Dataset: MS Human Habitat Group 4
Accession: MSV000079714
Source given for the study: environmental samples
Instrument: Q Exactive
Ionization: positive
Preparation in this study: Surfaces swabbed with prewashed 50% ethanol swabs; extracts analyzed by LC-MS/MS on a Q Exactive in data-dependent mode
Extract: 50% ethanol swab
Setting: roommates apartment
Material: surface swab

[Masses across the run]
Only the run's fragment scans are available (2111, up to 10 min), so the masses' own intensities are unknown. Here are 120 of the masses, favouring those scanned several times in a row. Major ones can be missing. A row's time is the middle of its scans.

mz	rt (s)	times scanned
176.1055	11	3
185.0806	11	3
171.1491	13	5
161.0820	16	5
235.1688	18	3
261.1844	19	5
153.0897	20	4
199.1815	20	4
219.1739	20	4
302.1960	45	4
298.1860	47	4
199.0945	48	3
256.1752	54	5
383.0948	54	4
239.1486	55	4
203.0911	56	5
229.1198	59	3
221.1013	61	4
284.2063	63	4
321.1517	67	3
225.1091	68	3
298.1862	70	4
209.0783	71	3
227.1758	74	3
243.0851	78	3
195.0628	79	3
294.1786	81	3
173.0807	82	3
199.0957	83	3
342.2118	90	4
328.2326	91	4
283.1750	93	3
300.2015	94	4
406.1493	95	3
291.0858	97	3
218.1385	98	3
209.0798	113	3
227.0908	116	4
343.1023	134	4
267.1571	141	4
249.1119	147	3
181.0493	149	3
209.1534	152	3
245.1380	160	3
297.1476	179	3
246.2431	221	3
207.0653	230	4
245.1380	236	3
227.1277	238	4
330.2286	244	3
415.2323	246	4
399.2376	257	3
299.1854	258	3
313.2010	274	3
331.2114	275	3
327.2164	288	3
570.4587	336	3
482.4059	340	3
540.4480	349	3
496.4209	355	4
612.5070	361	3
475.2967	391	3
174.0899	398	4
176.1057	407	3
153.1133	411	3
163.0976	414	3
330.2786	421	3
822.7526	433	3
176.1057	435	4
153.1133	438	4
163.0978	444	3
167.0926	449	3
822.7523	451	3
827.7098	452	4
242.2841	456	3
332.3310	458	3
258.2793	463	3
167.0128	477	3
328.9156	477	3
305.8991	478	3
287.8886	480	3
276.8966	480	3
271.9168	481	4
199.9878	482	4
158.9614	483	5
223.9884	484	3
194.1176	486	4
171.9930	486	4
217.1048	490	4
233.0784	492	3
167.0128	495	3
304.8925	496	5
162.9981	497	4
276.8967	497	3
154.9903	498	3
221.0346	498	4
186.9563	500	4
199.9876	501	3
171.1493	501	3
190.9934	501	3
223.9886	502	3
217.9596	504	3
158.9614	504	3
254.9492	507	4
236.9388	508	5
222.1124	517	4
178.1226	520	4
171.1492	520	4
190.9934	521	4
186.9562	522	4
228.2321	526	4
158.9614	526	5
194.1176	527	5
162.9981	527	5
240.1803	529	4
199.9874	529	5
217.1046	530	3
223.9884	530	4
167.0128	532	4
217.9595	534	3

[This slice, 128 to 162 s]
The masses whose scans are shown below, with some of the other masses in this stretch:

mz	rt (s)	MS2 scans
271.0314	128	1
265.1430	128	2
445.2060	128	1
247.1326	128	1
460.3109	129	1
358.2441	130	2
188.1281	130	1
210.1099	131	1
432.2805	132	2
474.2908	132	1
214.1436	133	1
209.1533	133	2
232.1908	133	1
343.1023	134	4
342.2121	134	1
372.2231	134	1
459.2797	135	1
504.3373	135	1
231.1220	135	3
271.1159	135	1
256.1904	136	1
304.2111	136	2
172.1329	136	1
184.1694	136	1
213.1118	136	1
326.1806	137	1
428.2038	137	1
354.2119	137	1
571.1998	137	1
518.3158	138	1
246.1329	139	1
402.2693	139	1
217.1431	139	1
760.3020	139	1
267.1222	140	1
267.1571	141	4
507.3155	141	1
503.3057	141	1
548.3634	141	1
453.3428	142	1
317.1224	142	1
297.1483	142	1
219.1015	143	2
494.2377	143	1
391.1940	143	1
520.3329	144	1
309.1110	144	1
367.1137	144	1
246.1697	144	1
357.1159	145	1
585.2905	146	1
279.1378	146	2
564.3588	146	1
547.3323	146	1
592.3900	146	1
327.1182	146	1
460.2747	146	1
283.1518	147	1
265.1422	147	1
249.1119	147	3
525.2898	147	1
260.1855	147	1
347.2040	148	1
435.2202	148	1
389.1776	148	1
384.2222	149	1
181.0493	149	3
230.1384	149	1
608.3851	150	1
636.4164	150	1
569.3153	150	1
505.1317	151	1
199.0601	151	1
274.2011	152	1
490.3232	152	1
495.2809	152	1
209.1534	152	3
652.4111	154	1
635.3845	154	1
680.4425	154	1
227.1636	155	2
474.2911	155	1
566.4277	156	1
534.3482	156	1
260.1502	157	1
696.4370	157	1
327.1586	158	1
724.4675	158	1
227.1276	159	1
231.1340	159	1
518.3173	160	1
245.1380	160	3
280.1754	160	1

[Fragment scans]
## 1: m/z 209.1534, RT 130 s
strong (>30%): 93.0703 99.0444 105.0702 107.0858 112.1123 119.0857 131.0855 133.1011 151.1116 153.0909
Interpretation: Composition C13H21O2+; not identified further.
Annotated peaks: 93.0703 C7H9+ | 99.0444 C5H7O2+ | 105.0702 C8H9+ | 107.0858 C8H11+ | 119.0857 C9H11+ (C4H10O2 lost) | 131.0855 C10H11+ | 151.1116 C10H15O+ (C3H6O lost) | 153.0909 C9H13O2+ (C4H8 lost)

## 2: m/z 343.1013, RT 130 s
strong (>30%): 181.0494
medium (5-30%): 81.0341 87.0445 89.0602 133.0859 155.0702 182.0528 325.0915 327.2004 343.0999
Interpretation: [M+H-H2O]+ of C15H20O10; a weak lead is COc1cc(C(=O)OCC2OC(O)C(O)C(O)C2O)cc(OC)c1O or something close to it.
Annotated peaks: 81.0341 C5H5O+ | 87.0445 C4H7O2+ | 89.0602 C4H9O2+ | 155.0702 C8H11O3+ | 181.0494 C9H9O4+ | 325.0915 C15H17O8+ (H2O lost) | 343.0999 C15H19O9+ (precursor)
Structure candidates for C15H20O10 [M+H-H2O]+, most likely first: COc1cc(C(=O)OCC2OC(O)C(O)C(O)C2O)cc(OC)c1O (37%) | Benzoic acid + 1O, 2MeO, O-Hex, COc1cc(C(=O)OC2OC(CO)C(O)C(O)C2O)cc(OC)c1O (9%) | other (54%)

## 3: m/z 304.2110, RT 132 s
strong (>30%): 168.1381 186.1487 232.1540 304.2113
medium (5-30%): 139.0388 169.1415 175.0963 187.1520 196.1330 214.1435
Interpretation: Ion formula probably C15H30NO5+. A better scan would help confirm this.
Annotated peaks: 139.0388 C7H7O3+ | 168.1381 C10H18NO+ | 175.0963 C8H15O4+ | 186.1487 C10H20NO2+ | 214.1435 C11H20NO3+ (C4H10O2 lost) | 232.1540 C11H22NO4+ (C4H8O lost) | 304.2113 C15H30NO5+ (precursor)
Structure candidates for C15H30NO5 [M]+, most likely first: C[N+](C)(CCO)CCOC(=O)CCCCCCCC(=O)O (in silico) (11%) | other (89%)

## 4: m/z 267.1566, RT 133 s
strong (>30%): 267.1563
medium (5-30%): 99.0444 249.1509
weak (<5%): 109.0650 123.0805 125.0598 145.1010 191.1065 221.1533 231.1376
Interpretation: Ion C13H24NaO4+, likely [M+Na]+ of C13H24O4; structure open. A better scan would help confirm this.
Annotated peaks: 99.0444 C5H7O2+ | 109.0650 C7H9O+ | 123.0805 C8H11O+ | 125.0598 C7H9O2+ | 145.1010 C11H13+ | 267.1563 C13H24NaO4+ (precursor)

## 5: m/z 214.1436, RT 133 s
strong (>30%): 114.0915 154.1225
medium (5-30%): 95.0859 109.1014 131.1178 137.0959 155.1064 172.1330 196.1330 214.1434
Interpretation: Composition C11H20NO3+; not identified further.
Annotated peaks: 95.0859 C7H11+ | 109.1014 C8H13+ | 137.0959 C9H13O+ (C2H7NO2 lost) | 154.1225 C9H16NO+ (C2H4O2 lost) | 155.1064 C9H15O2+ (C2H5NO lost) | 172.1330 C9H18NO2+ (C2H2O lost) | 196.1330 C11H18NO2+ (H2O lost) | 214.1434 C11H20NO3+ (precursor)

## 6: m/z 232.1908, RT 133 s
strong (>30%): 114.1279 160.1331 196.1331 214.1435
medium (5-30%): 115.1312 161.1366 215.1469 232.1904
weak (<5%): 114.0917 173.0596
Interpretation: Ion C12H26NO3+, likely [M+H]+ of C12H25NO3; structure open. Class: Carboxylic acids and derivatives.
Annotated peaks: 114.0917 C6H12NO+ | 114.1279 C7H16N+ | 160.1331 C8H18NO2+ (C4H8O lost) | 232.1904 C12H26NO3+ (precursor)

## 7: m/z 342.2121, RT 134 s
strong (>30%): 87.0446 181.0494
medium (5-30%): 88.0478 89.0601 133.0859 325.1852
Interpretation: Ion C14H32NO8+, likely [M+NH4]+ of C14H28O8; structure open.
Annotated peaks: 87.0446 C4H7O2+ | 89.0601 C4H9O2+ | 181.0494 C9H9O4+ | 325.1852 C14H29O8+ (NH3 lost)
Structure candidates for C14H28O8 [M+NH4]+, most likely first: formylmethyl hexaethylene glycol, O=CCOCCOCCOCCOCCOCCOCCO (16%) | other (84%)

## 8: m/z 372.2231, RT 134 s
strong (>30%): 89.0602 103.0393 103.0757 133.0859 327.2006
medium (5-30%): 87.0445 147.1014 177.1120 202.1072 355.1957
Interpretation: Ion C15H34NO9+, likely [M+NH4]+ of C15H30O9; structure open.
Annotated peaks: 87.0445 C4H7O2+ | 89.0602 C4H9O2+ | 103.0393 C4H7O3+ | 103.0757 C5H11O2+ | 147.1014 C7H15O3+ | 177.1120 C8H17O4+ | 202.1072 C9H16NO4+ | 327.2006 C14H31O8+ (CH3NO lost) | 355.1957 C15H31O9+ (NH3 lost)
Structure candidates for C15H30O9 [M+NH4]+, most likely first: O=C(O)CCOCCOCCOCCOCCOCCOCCO (43%) | COC(=O)COCCOCCOCCOCCOCCOCCO (9%) | other (48%)

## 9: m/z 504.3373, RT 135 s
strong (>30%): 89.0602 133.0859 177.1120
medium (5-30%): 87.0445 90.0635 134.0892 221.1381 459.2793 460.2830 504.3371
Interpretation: Tentatively CCOCCOCCOCCOCCOCCOCCOCCOCCOCCOCCO (C22H46O11, [M+NH4]+). Class: Organooxygen compounds.
Annotated peaks: 87.0445 C4H7O2+ | 89.0602 C4H9O2+ | 177.1120 C8H17O4+ | 221.1381 C10H21O5+ | 459.2793 C20H43O11+ (C2H7N lost) | 504.3371 C22H50NO11+ (precursor)
Structure candidates for C22H46O11 [M+NH4]+, most likely first: CCOCCOCCOCCOCCOCCOCCOCCOCCOCCOCCO (64%) | OCCOCCOCCOCCOCCCCOCCOCCOCCOCCOCCO (3%) | other (33%)

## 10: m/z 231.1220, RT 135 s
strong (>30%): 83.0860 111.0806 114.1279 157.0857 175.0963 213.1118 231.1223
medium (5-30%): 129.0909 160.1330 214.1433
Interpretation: Composition C11H19O5+; not identified further.
Annotated peaks: 83.0860 C6H11+ | 111.0806 C7H11O+ | 129.0909 C7H13O2+ | 157.0857 C8H13O3+ (C3H6O2 lost) | 175.0963 C8H15O4+ (C3H4O lost) | 213.1118 C11H17O4+ (H2O lost) | 231.1223 C11H19O5+ (precursor)

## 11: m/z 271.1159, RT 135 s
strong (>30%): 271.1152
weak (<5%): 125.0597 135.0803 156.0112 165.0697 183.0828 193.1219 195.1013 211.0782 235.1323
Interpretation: By mass alone: 125.0597 C7H9O2+. No confident formula. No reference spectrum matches.

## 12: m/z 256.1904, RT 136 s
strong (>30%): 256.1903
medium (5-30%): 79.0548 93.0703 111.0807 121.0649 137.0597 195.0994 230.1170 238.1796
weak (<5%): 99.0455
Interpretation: Composition C14H26NO3+; not identified further.
Annotated peaks: 79.0548 C6H7+ | 93.0703 C7H9+ | 111.0807 C7H11O+ | 121.0649 C8H9O+ | 137.0597 C8H9O2+ | 238.1796 C14H24NO2+ (H2O lost) | 256.1903 C14H26NO3+ (precursor)

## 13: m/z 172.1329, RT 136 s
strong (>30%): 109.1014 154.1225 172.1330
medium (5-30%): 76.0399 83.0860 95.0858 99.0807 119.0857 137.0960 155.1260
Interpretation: Composition C9H18NO2+; not identified further.
Annotated peaks: 76.0399 C2H6NO2+ (C7H12 lost) | 83.0860 C6H11+ (C3H7NO2 lost) | 95.0858 C7H11+ (C2H7NO2 lost) | 99.0807 C6H11O+ (C3H7NO lost) | 109.1014 C8H13+ (CH5NO2 lost) | 119.0857 C9H11+ (2 H2O + NH3 lost) | 137.0960 C9H13O+ (H2O + NH3 lost) | 154.1225 C9H16NO+ (H2O lost) | 172.1330 C9H18NO2+ (precursor)

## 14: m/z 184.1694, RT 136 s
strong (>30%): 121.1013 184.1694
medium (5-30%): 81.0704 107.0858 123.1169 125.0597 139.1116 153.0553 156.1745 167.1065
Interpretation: Ion formula probably C11H22NO+.
Annotated peaks: 81.0704 C6H9+ | 107.0858 C8H11+ | 121.1013 C9H13+ | 123.1169 C9H15+ (C2H7NO lost) | 139.1116 C9H15O+ (C2H7N lost) | 156.1745 C10H22N+ (CO lost) | 184.1694 C11H22NO+ (precursor)

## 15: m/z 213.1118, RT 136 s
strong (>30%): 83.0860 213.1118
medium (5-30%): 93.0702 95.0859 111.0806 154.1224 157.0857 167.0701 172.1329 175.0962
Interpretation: Composition C11H17O4+; not identified further.
Annotated peaks: 83.0860 C6H11+ | 93.0702 C7H9+ | 95.0859 C7H11+ | 111.0806 C7H11O+ | 157.0857 C8H13O3+ (C3H4O lost) | 167.0701 C9H11O3+ (C2H6O lost) | 175.0962 C8H15O4+ (C3H2 lost) | 213.1118 C11H17O4+ (precursor)

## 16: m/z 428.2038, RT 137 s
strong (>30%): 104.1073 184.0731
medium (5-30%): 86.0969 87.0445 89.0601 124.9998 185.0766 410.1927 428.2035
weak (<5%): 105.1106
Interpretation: Lipid LPC 9:1;O2 (C17H34NO9P, [M+H]+); chains and positions are not fixed.
Annotated peaks: 86.0969 C5H12N+ | 87.0445 C4H7O2+ | 89.0601 C4H9O2+ | 104.1073 C5H14NO+ | 124.9998 C2H6O4P+ | 184.0731 C5H15NO4P+ | 410.1927 C17H33NO8P+ (H2O lost) | 428.2035 C17H35NO9P+ (precursor)

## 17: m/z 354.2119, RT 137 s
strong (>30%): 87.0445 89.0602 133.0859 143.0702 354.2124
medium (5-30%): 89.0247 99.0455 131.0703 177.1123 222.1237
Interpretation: Composition C15H32NO8+; not identified further. Another ion of the same compound would help confirm this.
Annotated peaks: 87.0445 C4H7O2+ | 89.0602 C4H9O2+ | 131.0703 C6H11O3+ | 143.0702 C7H11O3+ | 177.1123 C8H17O4+ | 354.2124 C15H32NO8+ (precursor)

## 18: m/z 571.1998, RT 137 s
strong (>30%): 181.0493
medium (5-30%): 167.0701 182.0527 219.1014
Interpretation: Ion C26H35O14+, likely [M+H]+ of C26H34O14; structure open.
Annotated peaks: 167.0701 C9H11O3+ | 181.0493 C9H9O4+ | 219.1014 C13H15O3+

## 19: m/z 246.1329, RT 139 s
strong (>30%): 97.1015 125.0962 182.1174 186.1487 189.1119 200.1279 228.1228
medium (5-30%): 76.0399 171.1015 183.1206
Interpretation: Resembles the [M+H]+ spectrum of Suberyl glycine (O=C(O)CCCCCCC(O)=NCC(=O)O, m/z 232.1179); the precursor differs by +CH2. Formula C11H19NO5, [M+H]+. The formula is firmer than the structure.
Annotated peaks: 76.0399 C2H6NO2+ | 97.1015 C7H13+ | 125.0962 C8H13O+ | 171.1015 C9H15O3+ (C2H5NO2 lost) | 182.1174 C10H16NO2+ (CH2O2 + H2O lost) | 189.1119 C9H17O4+ (C2H3NO lost) | 200.1279 C10H18NO3+ (CH2O2 lost) | 228.1228 C11H18NO4+ (H2O lost)

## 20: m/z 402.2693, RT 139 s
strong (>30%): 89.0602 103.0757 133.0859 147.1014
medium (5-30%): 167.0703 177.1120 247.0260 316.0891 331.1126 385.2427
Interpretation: Likely COCCOCCOCCOCCOCCOCCOCCOCCO (C17H36O9, [M+NH4]+). Class: Organooxygen compounds.
Annotated peaks: 89.0602 C4H9O2+ | 103.0757 C5H11O2+ | 147.1014 C7H15O3+ | 167.0703 C9H11O3+ | 177.1120 C8H17O4+ | 385.2427 C17H37O9+ (NH3 lost)
Structure candidates for C17H36O9 [M+NH4]+, most likely first: COCCOCCOCCOCCOCCOCCOCCOCCO (75%) | other (25%)

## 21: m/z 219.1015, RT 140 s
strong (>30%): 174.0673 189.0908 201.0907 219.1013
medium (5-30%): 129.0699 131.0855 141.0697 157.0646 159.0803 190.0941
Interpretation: Composition C13H15O3+; not identified further. May be an in-source fragment.
Annotated peaks: 129.0699 C10H9+ (C3H6O3 lost) | 131.0855 C10H11+ (C3H4O3 lost) | 141.0697 C11H9+ (C2H6O3 lost) | 157.0646 C11H9O+ (C2H6O2 lost) | 159.0803 C11H11O+ (C2H4O2 lost) | 174.0673 C11H10O2+• | 189.0908 C12H13O2+ (CH2O lost) | 201.0907 C13H13O2+ (H2O lost) | 219.1013 C13H15O3+ (precursor)

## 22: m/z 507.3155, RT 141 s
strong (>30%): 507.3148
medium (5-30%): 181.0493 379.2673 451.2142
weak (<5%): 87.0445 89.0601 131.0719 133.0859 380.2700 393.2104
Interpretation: Ion C24H44N4NaO6+, likely [M+Na]+ of C24H44N4O6; structure open. Class: Carboxylic acids and derivatives. Another ion of the same compound would help confirm this.
Annotated peaks: 87.0445 C4H7O2+ | 379.2673 C18H36N4NaO3+ | 393.2104 C17H30N4NaO5+ | 507.3148 C24H44N4NaO6+ (precursor)

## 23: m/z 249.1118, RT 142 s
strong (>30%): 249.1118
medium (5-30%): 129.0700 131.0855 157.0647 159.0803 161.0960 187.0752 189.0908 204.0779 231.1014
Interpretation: Composition C14H17O4+; not identified further. May be an in-source fragment.
Annotated peaks: 129.0700 C10H9+ | 131.0855 C10H11+ | 157.0647 C11H9O+ (C3H8O3 lost) | 159.0803 C11H11O+ (C3H6O3 lost) | 161.0960 C11H13O+ (C3H4O3 lost) | 187.0752 C12H11O2+ (C2H6O2 lost) | 189.0908 C12H13O2+ (C2H4O2 lost) | 204.0779 C12H12O3+• | 231.1014 C14H15O3+ (H2O lost) | 249.1118 C14H17O4+ (precursor)

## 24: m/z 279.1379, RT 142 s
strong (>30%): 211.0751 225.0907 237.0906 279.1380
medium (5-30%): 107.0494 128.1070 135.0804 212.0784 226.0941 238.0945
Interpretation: Composition C19H19O2+; not identified further.
Annotated peaks: 107.0494 C7H7O+ | 135.0804 C9H11O+ | 211.0751 C14H11O2+ (C5H8 lost) | 225.0907 C15H13O2+ (C4H6 lost) | 237.0906 C16H13O2+ (C3H6 lost) | 279.1380 C19H19O2+ (precursor)

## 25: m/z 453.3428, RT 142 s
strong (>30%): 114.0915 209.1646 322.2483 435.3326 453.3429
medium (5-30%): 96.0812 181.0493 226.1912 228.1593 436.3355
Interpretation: Composition C24H45N4O4+; not identified further. Class: Lactams.
Annotated peaks: 96.0812 C6H10N+ | 114.0915 C6H12NO+ | 181.0493 C9H9O4+ | 209.1646 C12H21N2O+ | 226.1912 C12H24N3O+ | 228.1593 C12H22NO3+ | 322.2483 C18H32N3O2+ | 435.3326 C24H43N4O3+ (H2O lost) | 453.3429 C24H45N4O4+ (precursor)

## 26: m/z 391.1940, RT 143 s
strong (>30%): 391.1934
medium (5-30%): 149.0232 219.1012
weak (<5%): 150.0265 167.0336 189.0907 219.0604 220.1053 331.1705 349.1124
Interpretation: Ion C16H32NaO9+, likely [M+Na]+ of C16H32O9; structure open. Another ion of the same compound would help confirm this.
Annotated peaks: 149.0232 C8H5O3+ | 167.0336 C8H7O4+ | 189.0907 C12H13O2+ | 219.1012 C13H15O3+ | 391.1934 C16H32NaO9+ (precursor)

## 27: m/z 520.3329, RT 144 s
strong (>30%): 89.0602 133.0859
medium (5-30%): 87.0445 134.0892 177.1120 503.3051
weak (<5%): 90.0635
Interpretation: C22H46O12, seen as [M+NH4]+. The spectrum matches undecaethylene glycol, OCCOCCOCCOCCOCCOCCOCCOCCOCCOCCOCCO (MSI level 2). Isomers are not excluded. Compound class: Organooxygen compounds.
Annotated peaks: 87.0445 C4H7O2+ | 89.0602 C4H9O2+ | 177.1120 C8H17O4+ | 503.3051 C22H47O12+ (NH3 lost)

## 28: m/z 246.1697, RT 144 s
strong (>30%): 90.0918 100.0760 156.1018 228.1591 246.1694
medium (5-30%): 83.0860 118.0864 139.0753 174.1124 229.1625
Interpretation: Composition C12H24NO4+; not identified further.
Annotated peaks: 83.0860 C6H11+ | 90.0918 C4H12NO+ | 100.0760 C5H10NO+ | 118.0864 C5H12NO2+ | 156.1018 C8H14NO2+ (C4H10O2 lost) | 174.1124 C8H16NO3+ (C4H8O lost) | 228.1591 C12H22NO3+ (H2O lost) | 246.1694 C12H24NO4+ (precursor)

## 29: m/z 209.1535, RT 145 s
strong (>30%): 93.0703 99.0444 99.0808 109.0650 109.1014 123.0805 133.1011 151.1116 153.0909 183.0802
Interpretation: Composition C13H21O2+; not identified further.
Annotated peaks: 93.0703 C7H9+ | 99.0444 C5H7O2+ | 99.0808 C6H11O+ | 109.0650 C7H9O+ | 109.1014 C8H13+ | 123.0805 C8H11O+ (C5H10O lost) | 151.1116 C10H15O+ (C3H6O lost) | 153.0909 C9H13O2+ (C4H8 lost)

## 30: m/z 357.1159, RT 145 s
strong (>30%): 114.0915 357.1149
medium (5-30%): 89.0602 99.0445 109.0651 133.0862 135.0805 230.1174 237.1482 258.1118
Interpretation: By mass alone: 135.0805 C9H11O+, 114.0915 C6H12NO+, 109.0651 C7H9O+, 99.0445 C5H7O2+, 89.0602 C4H9O2+. Possible markers: 89.0602 (polyethylene glycol unit). No confident formula. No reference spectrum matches.

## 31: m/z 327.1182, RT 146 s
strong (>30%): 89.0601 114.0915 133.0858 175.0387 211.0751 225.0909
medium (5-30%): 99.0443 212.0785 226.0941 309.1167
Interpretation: By mass alone: 114.0915 C6H12NO+, 99.0443 C5H7O2+, 89.0601 C4H9O2+. Possible markers: 89.0601 (polyethylene glycol unit). No confident formula. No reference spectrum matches.

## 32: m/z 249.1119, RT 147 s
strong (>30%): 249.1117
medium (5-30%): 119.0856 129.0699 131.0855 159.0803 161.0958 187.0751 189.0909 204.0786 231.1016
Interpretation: Composition C14H17O4+; not identified further.
Annotated peaks: 119.0856 C9H11+ | 129.0699 C10H9+ | 131.0855 C10H11+ | 159.0803 C11H11O+ (C3H6O3 lost) | 161.0958 C11H13O+ (C3H4O3 lost) | 187.0751 C12H11O2+ (C2H6O2 lost) | 189.0909 C12H13O2+ (C2H4O2 lost) | 204.0786 C12H12O3+• | 231.1016 C14H15O3+ (H2O lost) | 249.1117 C14H17O4+ (precursor)

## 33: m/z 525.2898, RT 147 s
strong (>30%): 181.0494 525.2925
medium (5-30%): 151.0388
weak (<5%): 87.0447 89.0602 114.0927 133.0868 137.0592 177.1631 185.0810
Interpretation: Elutes with scan 27, and the two masses fit one molecule, C22H46O12, as [M+NH4]+ there and [M+Na]+ here. Going by this scan only: By mass alone: 89.0602 C4H9O2+, 87.0447 C4H7O2+. No confident formula. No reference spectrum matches.

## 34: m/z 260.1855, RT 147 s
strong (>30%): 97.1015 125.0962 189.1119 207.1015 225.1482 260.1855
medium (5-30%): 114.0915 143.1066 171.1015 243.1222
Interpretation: Composition C13H26NO4+; not identified further.
Annotated peaks: 97.1015 C7H13+ | 125.0962 C8H13O+ | 143.1066 C8H15O2+ | 171.1015 C9H15O3+ (C4H11NO lost) | 189.1119 C9H17O4+ (C4H9N lost) | 225.1482 C13H21O3+ (H2O + NH3 lost) | 260.1855 C13H26NO4+ (precursor)

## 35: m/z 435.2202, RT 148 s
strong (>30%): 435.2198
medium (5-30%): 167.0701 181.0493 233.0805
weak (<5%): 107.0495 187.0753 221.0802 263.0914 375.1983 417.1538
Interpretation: Ion C18H36NaO10+, likely [M+Na]+ of C18H36O10; structure open. Another ion of the same compound would help confirm this.
Annotated peaks: 107.0495 C7H7O+ | 167.0701 C9H11O3+ | 181.0493 C9H9O4+ | 187.0753 C12H11O2+ | 221.0802 C12H13O4+ | 233.0805 C13H13O4+ | 375.1983 C16H32NaO8+ (C2H4O2 lost) | 435.2198 C18H36NaO10+ (precursor)

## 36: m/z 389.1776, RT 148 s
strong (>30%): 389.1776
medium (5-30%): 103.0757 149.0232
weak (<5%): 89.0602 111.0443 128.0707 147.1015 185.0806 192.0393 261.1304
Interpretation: Ion C16H30NaO9+, likely [M+Na]+ of C16H30O9; structure open. Another ion of the same compound would help confirm this.
Annotated peaks: 89.0602 C4H9O2+ | 103.0757 C5H11O2+ | 111.0443 C6H7O2+ | 147.1015 C7H15O3+ | 149.0232 C8H5O3+ | 185.0806 C9H13O4+ | 261.1304 C10H22NaO6+ | 389.1776 C16H30NaO9+ (precursor)

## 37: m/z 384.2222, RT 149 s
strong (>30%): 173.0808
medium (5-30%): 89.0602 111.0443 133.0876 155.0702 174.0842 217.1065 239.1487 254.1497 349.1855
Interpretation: Appears at about the same time as scan 36, and together they fit one molecule, C16H30O9, as [M+Na]+ there and [M+NH4]+ here. So this ion is probably C16H34NO9+.
Annotated peaks: 89.0602 C4H9O2+ | 111.0443 C6H7O2+ | 155.0702 C8H11O3+ | 173.0808 C8H13O4+ | 239.1487 C10H23O6+ | 349.1855 C16H29O8+ (H2O + NH3 lost)
Structure candidates for C16H30O9 [M+NH4]+, most likely first: O=C(O)CCCCC(=O)OCCOCCOCCOCCOCCO (52%) | other (48%)

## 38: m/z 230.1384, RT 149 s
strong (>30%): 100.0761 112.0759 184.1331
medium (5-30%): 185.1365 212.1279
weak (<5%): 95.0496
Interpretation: Ion formula probably C11H20NO4+. Class: Carboxylic acids and derivatives.
Annotated peaks: 95.0496 C6H7O+ | 100.0761 C5H10NO+ | 112.0759 C6H10NO+ | 184.1331 C10H18NO2+ (CH2O2 lost) | 212.1279 C11H18NO3+ (H2O lost)

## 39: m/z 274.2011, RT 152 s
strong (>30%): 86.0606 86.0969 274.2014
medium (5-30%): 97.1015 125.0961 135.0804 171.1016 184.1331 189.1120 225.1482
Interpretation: Composition C14H28NO4+; not identified further.
Annotated peaks: 86.0606 C4H8NO+ | 86.0969 C5H12N+ | 97.1015 C7H13+ | 125.0961 C8H13O+ | 135.0804 C9H11O+ | 171.1016 C9H15O3+ | 184.1331 C10H18NO2+ (C4H10O2 lost) | 189.1120 C9H17O4+ (C5H11N lost) | 225.1482 C13H21O3+ | 274.2014 C14H28NO4+ (precursor)

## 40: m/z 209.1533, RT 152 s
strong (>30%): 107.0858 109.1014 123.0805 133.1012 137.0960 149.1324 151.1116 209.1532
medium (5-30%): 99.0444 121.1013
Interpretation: Composition C13H21O2+; not identified further.
Annotated peaks: 99.0444 C5H7O2+ | 107.0858 C8H11+ | 109.1014 C8H13+ | 121.1013 C9H13+ (C4H8O2 lost) | 123.0805 C8H11O+ (C5H10O lost) | 137.0960 C9H13O+ (C4H8O lost) | 149.1324 C11H17+ (C2H4O2 lost) | 151.1116 C10H15O+ (C3H6O lost) | 209.1532 C13H21O2+ (precursor)

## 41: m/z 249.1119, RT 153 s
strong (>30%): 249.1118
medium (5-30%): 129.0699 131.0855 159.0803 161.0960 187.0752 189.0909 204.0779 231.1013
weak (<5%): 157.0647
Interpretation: Composition C14H17O4+; not identified further.
Annotated peaks: 129.0699 C10H9+ | 131.0855 C10H11+ | 157.0647 C11H9O+ (C3H8O3 lost) | 159.0803 C11H11O+ (C3H6O3 lost) | 161.0960 C11H13O+ (C3H4O3 lost) | 187.0752 C12H11O2+ (C2H6O2 lost) | 189.0909 C12H13O2+ (C2H4O2 lost) | 204.0779 C12H12O3+• | 231.1013 C14H15O3+ (H2O lost) | 249.1118 C14H17O4+ (precursor)

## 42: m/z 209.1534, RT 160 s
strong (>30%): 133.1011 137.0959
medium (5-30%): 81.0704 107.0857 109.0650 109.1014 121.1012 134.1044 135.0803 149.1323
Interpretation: Composition C13H21O2+; not identified further.
Annotated peaks: 81.0704 C6H9+ | 107.0857 C8H11+ | 109.0650 C7H9O+ | 109.1014 C8H13+ | 121.1012 C9H13+ (C4H8O2 lost) | 135.0803 C9H11O+ (C4H10O lost) | 137.0959 C9H13O+ (C4H8O lost) | 149.1323 C11H17+ (C2H4O2 lost)

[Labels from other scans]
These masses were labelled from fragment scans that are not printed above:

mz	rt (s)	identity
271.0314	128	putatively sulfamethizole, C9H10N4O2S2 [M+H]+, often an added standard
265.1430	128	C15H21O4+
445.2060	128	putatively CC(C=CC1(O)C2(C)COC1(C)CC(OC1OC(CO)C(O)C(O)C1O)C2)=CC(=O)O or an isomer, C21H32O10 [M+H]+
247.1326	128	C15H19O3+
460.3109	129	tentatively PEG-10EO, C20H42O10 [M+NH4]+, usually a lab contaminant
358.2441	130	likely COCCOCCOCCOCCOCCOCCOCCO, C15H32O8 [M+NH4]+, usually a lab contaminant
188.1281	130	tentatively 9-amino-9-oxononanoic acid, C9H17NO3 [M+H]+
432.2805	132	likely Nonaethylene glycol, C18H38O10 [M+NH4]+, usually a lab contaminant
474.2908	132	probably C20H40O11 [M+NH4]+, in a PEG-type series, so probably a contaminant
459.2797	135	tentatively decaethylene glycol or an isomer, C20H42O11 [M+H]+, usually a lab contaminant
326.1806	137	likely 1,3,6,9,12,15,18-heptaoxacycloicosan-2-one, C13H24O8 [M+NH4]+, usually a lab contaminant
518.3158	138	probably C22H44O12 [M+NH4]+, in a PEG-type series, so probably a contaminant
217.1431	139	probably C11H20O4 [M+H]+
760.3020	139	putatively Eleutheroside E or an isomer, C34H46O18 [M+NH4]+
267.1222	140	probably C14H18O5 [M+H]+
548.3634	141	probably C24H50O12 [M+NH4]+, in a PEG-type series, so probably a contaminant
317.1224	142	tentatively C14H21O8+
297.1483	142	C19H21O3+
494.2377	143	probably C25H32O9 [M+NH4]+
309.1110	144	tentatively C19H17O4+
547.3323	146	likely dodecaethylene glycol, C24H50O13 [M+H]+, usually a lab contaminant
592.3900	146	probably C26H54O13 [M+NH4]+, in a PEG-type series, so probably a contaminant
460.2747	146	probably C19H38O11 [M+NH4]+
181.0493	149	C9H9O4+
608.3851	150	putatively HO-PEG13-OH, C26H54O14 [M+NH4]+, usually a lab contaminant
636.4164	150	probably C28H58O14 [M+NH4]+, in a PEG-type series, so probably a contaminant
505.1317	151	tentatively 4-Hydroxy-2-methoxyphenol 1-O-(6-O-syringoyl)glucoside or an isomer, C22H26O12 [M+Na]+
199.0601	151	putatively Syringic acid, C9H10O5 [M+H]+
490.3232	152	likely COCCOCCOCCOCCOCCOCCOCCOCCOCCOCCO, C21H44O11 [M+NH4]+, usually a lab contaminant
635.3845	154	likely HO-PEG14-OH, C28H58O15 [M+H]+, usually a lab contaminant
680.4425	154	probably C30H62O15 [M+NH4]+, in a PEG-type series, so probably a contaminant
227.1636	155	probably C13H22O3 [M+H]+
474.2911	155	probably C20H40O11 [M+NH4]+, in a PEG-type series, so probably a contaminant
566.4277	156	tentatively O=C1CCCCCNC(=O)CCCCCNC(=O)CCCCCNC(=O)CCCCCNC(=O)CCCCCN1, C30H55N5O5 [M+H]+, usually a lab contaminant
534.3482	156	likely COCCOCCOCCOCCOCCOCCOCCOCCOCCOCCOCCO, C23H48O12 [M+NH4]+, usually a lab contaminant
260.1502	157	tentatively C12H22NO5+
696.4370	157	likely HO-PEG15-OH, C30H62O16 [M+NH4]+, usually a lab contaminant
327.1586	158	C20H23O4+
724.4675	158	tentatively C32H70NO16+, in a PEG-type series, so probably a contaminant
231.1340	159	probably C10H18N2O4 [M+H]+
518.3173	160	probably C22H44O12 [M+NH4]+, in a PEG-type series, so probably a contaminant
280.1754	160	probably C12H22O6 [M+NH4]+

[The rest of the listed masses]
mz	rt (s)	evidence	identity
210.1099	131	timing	probably [M+Na]+ of the molecule that gives 188.1281 (tentatively 9-amino-9-oxononanoic acid)
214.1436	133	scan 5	C11H20NO3+
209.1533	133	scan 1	C13H21O2+
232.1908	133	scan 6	probably C12H25NO3 [M+H]+
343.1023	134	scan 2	tentatively COc1cc(C(=O)OCC2OC(O)C(O)C(O)C2O)cc(OC)c1O or an isomer, C15H20O10 [M+H-H2O]+
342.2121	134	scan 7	probably C14H28O8 [M+NH4]+, in a PEG-type series, so probably a contaminant
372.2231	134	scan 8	probably C15H30O9 [M+NH4]+
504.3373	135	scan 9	tentatively CCOCCOCCOCCOCCOCCOCCOCCOCCOCCOCCO, C22H46O11 [M+NH4]+, usually a lab contaminant
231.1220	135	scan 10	C11H19O5+
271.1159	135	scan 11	unlabelled
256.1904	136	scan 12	C14H26NO3+
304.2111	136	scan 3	tentatively C15H30NO5+
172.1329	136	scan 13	C9H18NO2+
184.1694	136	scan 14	tentatively C11H22NO+
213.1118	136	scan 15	C11H17O4+
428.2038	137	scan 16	LPC 9:1;O2, C17H34NO9P [M+H]+
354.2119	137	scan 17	probably C15H32NO8+
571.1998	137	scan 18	probably C26H34O14 [M+H]+
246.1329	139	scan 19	probably C11H19NO5 [M+H]+
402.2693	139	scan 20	likely COCCOCCOCCOCCOCCOCCOCCOCCO, C17H36O9 [M+NH4]+, usually a lab contaminant
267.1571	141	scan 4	probably C13H24O4 [M+Na]+
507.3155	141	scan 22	probably C24H44N4O6 [M+Na]+
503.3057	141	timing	probably [M+H]+ of the molecule that gives 520.3329 (putatively undecaethylene glycol), usually a lab contaminant
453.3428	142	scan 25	C24H45N4O4+
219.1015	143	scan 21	C13H15O3+
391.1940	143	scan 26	probably C16H32O9 [M+Na]+
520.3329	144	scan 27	putatively undecaethylene glycol, C22H46O12 [M+NH4]+, usually a lab contaminant
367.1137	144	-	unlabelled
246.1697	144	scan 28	C12H24NO4+
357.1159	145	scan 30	unlabelled
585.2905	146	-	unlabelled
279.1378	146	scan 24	C19H19O2+
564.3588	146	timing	probably [M+NH4]+ of the molecule that gives 547.3323 (likely dodecaethylene glycol), usually a lab contaminant
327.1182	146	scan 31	unlabelled
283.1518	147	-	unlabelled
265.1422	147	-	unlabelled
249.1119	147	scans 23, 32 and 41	C14H17O4+
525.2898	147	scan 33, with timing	probably [M+Na]+ of the molecule that gives 520.3329 (putatively undecaethylene glycol), usually a lab contaminant
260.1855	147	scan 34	C13H26NO4+
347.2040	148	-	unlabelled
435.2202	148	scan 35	probably C18H36O10 [M+Na]+
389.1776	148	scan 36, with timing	probably [M+Na]+ of the molecule that gives 384.2222 (C16H30O9)
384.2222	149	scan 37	probably C16H30O9 [M+NH4]+
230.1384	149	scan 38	tentatively C11H20NO4+
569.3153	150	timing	probably [M+Na]+ of the molecule that gives 547.3323 (likely dodecaethylene glycol), usually a lab contaminant
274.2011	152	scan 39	C14H28NO4+
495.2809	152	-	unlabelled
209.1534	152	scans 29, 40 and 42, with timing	probably [M+H-H2O]+ of the molecule that gives 227.1636 (C13H22O3)
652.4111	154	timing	probably [M+NH4]+ of the molecule that gives 635.3845 (likely HO-PEG14-OH), usually a lab contaminant
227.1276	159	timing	probably [M+H-2H2O]+ of the molecule that gives 280.1754 (C12H22O6)
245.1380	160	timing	probably [M+H-H2O]+ of the molecule that gives 280.1754 (C12H22O6)

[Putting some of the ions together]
- At 130 s, 2 masses probably come from one molecule, tentatively 9-amino-9-oxononanoic acid (C9H17NO3): 188.1281 [M+H]+ and 210.1099 [M+Na]+.
- At 144 s, 3 masses probably come from one molecule, putatively undecaethylene glycol (C22H46O12), usually a lab contaminant: 520.3329 [M+NH4]+, 503.3057 [M+H]+ and 525.2898 [M+Na]+.
- At 146 s, 3 masses probably come from one molecule, likely dodecaethylene glycol (C24H50O13), usually a lab contaminant: 547.3323 [M+H]+, 569.3153 [M+Na]+ and 564.3588 [M+NH4]+.
- At 149 s, 2 masses probably come from one molecule, C16H30O9: 384.2222 [M+NH4]+ and 389.1776 [M+Na]+.
- At 154 s, 2 masses probably come from one molecule, likely HO-PEG14-OH (C28H58O15), usually a lab contaminant: 635.3845 [M+H]+ and 652.4111 [M+NH4]+.
- At 155 s, 2 masses probably come from one molecule, C13H22O3: 227.1636 [M+H]+ and 209.1534 [M+H-H2O]+.
- At 160 s, 3 masses probably come from one molecule, C12H22O6: 280.1754 [M+NH4]+, 245.1380 [M+H-H2O]+ and 227.1276 [M+H-2H2O]+.